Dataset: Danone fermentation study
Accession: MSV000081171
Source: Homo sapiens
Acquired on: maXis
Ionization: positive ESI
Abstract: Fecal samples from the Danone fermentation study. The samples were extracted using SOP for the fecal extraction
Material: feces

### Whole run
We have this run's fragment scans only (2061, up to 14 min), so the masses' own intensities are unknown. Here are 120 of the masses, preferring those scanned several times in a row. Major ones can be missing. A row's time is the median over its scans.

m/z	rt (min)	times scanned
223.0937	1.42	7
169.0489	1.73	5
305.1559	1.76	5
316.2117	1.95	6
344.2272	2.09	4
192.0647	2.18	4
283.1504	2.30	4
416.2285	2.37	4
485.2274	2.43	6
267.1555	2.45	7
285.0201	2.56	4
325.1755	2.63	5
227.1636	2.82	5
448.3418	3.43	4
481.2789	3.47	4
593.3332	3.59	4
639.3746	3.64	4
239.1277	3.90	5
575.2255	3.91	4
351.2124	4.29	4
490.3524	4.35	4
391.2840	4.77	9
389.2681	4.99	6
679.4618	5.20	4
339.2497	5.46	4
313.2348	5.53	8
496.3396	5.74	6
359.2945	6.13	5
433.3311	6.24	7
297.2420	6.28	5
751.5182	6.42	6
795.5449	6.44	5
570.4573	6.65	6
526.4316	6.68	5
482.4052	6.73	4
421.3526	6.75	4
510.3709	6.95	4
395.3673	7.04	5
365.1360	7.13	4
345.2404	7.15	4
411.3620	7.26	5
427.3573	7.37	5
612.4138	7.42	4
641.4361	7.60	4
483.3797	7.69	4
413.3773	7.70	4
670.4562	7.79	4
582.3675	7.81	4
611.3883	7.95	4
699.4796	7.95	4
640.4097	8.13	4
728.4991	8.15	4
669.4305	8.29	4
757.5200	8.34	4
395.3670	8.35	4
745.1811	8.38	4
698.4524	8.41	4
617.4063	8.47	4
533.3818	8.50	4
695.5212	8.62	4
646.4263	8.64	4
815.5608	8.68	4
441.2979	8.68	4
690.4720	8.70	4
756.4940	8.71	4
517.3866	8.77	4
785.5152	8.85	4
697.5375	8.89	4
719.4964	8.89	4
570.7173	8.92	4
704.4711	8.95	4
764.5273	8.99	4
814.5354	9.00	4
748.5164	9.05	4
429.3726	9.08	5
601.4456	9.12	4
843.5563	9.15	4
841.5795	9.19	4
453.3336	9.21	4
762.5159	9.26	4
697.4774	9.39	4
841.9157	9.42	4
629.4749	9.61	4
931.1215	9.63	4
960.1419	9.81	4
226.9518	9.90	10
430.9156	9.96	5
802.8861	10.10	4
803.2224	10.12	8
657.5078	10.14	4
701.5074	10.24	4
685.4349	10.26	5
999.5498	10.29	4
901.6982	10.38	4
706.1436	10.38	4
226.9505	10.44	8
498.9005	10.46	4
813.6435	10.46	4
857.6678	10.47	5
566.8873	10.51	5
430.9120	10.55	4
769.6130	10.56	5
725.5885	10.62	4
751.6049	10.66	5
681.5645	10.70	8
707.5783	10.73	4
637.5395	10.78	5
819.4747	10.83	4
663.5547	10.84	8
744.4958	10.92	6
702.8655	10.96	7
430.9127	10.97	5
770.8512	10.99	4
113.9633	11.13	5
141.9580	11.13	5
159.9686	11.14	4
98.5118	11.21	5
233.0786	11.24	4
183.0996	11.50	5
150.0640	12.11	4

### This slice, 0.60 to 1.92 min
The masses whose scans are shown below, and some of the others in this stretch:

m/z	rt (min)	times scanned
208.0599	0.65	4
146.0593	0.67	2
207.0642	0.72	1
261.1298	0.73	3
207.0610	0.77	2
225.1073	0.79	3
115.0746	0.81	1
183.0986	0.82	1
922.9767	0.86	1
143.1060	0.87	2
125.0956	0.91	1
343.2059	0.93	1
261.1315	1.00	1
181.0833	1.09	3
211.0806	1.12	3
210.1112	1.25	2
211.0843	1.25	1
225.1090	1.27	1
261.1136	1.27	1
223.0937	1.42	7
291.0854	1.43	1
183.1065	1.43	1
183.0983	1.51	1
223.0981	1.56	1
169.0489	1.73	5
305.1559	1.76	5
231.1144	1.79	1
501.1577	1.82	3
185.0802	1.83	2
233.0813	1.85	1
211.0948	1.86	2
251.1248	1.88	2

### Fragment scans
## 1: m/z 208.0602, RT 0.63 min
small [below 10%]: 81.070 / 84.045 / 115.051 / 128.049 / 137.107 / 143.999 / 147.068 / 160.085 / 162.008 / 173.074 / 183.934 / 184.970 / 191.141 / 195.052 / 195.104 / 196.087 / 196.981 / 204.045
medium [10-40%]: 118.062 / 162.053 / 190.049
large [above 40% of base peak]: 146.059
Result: Likely formula C10H9NO4 ([M+H]+, ion C10H10NO4+).
Candidates for C10H9NO4 [M+H]+, with the chance of each: 1-hydroxy-2-methyl-3-oxoisoindole-1-carboxylic acid, CN1C(=O)c2ccccc2C1(O)C(=O)O: 0.11 | 2-(3-oxo-1H-isoindol-2-yl)ethaneperoxoic acid, O=C(CN1Cc2ccccc2C1=O)OO: 0.08 | something else: 0.81
Peaks: 128.049 C9H6N+ (loss of CH4O4) | 146.059 C9H8NO+ (loss of CH2O3) | 190.049 C10H8NO3+ (loss of H2O)

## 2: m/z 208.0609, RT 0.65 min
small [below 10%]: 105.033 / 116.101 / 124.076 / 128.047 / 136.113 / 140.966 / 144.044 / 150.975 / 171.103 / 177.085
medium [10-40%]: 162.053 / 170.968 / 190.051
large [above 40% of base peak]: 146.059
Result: Tentative composition C10H10NO4+.
Candidates for C10H9NO4 [M+H]+, with the chance of each: 1-hydroxy-2-methyl-3-oxoisoindole-1-carboxylic acid, CN1C(=O)c2ccccc2C1(O)C(=O)O: 0.14 | something else: 0.86
Peaks: 105.033 C7H5O+ (loss of C3H5NO3) | 124.076 C7H10NO+ (loss of C3O3) | 144.044 C9H6NO+ (loss of CH2O2 + H2O) | 146.059 C9H8NO+ (loss of CH2O3)

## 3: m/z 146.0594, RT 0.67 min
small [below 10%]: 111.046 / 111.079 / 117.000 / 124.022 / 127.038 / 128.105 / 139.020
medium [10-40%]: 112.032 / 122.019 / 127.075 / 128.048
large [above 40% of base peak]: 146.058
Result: Tentative composition C9H8NO+.

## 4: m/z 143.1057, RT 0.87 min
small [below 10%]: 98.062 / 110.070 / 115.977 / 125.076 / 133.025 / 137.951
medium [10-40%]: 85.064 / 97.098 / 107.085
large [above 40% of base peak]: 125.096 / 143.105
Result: Tentative composition C8H15O2+. A better scan would help confirm this.
Candidates for C8H14O2 [M+H]+, with the chance of each: gamma-Octanolactone, CCCCC1CCC(=O)O1: 0.09 | 4,6-dimethyloxepan-2-one, CC1COC(=O)CC(C)C1: 0.03 | 2,2,5,5-tetramethyloxolan-3-one, CC1(C)CC(=O)C(C)(C)O1: 0.03 | something else: 0.85
Peaks: 85.064 C5H9O+ (loss of C3H6O) | 107.085 C8H11+ (loss of 2 H2O) | 125.096 C8H13O+ (loss of H2O) | 143.105 C8H15O2+ (precursor)

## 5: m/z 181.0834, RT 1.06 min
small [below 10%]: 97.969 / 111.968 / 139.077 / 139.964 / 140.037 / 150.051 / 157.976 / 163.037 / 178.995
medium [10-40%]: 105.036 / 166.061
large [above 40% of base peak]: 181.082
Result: Tentative composition C8H14NaO3+. Another ion of the same compound would help confirm this.

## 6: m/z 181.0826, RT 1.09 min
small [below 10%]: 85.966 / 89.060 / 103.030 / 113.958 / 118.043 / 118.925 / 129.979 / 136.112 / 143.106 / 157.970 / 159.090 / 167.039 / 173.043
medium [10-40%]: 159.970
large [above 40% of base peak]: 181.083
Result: Likely inorganic or metal-containing ion. A better scan would help confirm this.

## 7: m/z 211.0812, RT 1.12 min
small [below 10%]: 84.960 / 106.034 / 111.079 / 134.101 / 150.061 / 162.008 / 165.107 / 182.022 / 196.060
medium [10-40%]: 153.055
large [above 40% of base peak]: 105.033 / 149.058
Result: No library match. Tentative formulas, best first: C8H11N4O3+, score 0.09.

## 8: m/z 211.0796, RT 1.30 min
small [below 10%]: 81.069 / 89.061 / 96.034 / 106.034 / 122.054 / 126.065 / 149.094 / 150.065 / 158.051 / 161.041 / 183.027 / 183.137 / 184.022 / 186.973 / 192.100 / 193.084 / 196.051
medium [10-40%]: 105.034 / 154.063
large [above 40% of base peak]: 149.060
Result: Tentative composition C11H15O2S+. A better scan would help confirm this.

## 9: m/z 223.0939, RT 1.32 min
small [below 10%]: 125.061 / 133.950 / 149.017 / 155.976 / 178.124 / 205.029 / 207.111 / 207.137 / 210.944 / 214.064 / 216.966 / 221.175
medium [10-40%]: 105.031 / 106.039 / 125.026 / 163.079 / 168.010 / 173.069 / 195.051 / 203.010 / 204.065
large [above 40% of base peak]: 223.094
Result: Tentative composition C10H16NaO4+. A better scan would help confirm this.

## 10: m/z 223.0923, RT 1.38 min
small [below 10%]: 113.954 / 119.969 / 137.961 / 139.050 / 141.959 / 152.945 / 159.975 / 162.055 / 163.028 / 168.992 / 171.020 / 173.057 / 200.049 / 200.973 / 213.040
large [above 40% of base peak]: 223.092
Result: Tentative composition C10H16NaO4+. A better scan would help confirm this.

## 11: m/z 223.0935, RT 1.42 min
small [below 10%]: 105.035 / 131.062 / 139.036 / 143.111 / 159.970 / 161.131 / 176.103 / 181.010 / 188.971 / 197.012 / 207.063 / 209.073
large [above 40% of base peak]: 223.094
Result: Tentative composition C10H16NaO4+. A better scan would help confirm this.

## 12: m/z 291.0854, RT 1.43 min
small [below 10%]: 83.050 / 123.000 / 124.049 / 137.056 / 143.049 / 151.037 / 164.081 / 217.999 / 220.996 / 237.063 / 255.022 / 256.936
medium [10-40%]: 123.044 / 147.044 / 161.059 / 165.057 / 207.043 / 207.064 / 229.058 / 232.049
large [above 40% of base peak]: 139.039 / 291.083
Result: The ion is C15H15O6+. Likely class: Flavonoids.
Candidates for C15H14O6 [M+H]+, with the chance of each: epicatechin, Oc1cc(O)c2c(c1)OC(c1ccc(O)c(O)c1)C(O)C2: 0.35 | 3`,4,4`,5,7-Pentahydroxyflavan, Oc1cc(O)c2c(c1)OC(c1ccc(O)c(O)c1)CC2O: 0.04 | something else: 0.61
Peaks: 83.050 C5H7O+ | 123.044 C7H7O2+ (loss of C8H8O4) | 139.039 C7H7O3+ (loss of C8H8O3) | 143.049 C10H7O+ (loss of C5H8O5) | 147.044 C9H7O2+ (loss of C6H8O4) | 161.059 C10H9O2+ (loss of C5H6O4) | 207.064 C11H11O4+ (loss of C4H4O2) | 291.083 C15H15O6+ (precursor)

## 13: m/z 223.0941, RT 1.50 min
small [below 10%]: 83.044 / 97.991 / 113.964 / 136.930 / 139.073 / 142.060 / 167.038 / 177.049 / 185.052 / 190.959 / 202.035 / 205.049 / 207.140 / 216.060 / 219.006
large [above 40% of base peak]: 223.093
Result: Tentative composition C10H16NaO4+. A better scan would help confirm this.

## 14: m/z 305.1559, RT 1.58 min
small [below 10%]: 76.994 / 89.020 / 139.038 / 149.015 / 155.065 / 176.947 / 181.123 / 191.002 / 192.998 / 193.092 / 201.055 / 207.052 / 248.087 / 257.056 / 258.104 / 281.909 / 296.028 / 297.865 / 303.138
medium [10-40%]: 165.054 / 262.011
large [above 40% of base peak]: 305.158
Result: Tentative composition C12H26NaO7+. Another ion of the same compound would help confirm this.

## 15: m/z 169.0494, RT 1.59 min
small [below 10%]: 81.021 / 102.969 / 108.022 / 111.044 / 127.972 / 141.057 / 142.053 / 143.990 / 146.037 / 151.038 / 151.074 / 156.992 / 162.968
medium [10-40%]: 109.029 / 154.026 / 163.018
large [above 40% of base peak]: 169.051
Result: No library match. No formula scored well. Neutral losses: H2O to 151.038, C2H4O2 to 109.029. Low-mass fragments fit 109.029 C6H5O2+.

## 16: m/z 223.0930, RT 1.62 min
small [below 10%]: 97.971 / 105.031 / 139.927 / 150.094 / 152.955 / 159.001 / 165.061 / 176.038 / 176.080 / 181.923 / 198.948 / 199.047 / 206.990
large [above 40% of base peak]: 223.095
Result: Tentative composition C10H16NaO4+. A better scan would help confirm this.

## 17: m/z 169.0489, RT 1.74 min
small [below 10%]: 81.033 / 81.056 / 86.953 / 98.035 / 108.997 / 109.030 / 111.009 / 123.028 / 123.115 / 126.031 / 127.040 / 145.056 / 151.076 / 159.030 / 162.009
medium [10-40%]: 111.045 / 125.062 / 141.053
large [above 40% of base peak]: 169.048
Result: The ion is C8H9O4+. A better scan would help confirm this.

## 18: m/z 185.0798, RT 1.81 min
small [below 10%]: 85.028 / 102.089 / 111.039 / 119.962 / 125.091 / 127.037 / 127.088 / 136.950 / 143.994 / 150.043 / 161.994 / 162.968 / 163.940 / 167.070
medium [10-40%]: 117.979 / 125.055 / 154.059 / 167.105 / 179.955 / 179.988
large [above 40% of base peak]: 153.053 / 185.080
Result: Tentative composition C9H13O4+.

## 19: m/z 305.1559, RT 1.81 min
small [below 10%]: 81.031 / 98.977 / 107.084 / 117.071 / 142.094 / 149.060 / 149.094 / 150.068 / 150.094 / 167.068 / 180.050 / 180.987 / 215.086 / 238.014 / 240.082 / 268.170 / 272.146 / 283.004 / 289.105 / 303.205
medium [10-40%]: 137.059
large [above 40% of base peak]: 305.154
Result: The ion is C12H26NaO7+. Another ion of the same compound would help confirm this.

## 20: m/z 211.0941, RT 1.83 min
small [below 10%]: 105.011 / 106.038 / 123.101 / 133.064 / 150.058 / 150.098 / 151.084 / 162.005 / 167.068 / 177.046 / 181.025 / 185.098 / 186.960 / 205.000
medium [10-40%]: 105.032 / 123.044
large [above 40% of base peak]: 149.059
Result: Tentative composition C9H16NaO4+. A better scan would help confirm this.

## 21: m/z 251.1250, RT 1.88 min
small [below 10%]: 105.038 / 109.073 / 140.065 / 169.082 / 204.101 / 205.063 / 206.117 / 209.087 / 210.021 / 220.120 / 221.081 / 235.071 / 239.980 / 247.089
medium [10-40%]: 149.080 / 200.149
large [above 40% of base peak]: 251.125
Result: Tentative composition C12H20NaO4+. A better scan would help confirm this.

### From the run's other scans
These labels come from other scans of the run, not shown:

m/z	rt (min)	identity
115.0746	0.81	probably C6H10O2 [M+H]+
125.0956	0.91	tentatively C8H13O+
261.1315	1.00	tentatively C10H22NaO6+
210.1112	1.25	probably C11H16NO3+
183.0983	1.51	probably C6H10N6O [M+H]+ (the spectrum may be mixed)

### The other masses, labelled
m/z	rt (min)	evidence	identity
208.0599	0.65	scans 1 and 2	probably C10H9NO4 [M+H]+
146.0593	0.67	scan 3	tentatively C9H8NO+
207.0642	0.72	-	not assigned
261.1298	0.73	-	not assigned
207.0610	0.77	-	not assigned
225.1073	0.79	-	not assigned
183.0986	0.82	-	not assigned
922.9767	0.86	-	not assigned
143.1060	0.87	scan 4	tentatively C8H15O2+
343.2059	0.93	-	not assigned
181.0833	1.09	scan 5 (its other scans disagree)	tentatively C8H14NaO3+
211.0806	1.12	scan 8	tentatively C11H15O2S+
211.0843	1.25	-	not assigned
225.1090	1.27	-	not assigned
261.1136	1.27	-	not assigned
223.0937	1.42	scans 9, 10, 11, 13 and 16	tentatively C10H16NaO4+
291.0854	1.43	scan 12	C15H15O6+
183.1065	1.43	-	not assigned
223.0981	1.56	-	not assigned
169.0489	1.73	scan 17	probably C8H9O4+
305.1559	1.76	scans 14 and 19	tentatively C12H26NaO7+
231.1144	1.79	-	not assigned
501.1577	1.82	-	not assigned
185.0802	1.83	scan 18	tentatively C9H13O4+
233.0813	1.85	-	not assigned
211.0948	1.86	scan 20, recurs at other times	tentatively C9H16NaO4+ (perhaps background, or a peak's tail)
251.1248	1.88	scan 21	tentatively C12H20NaO4+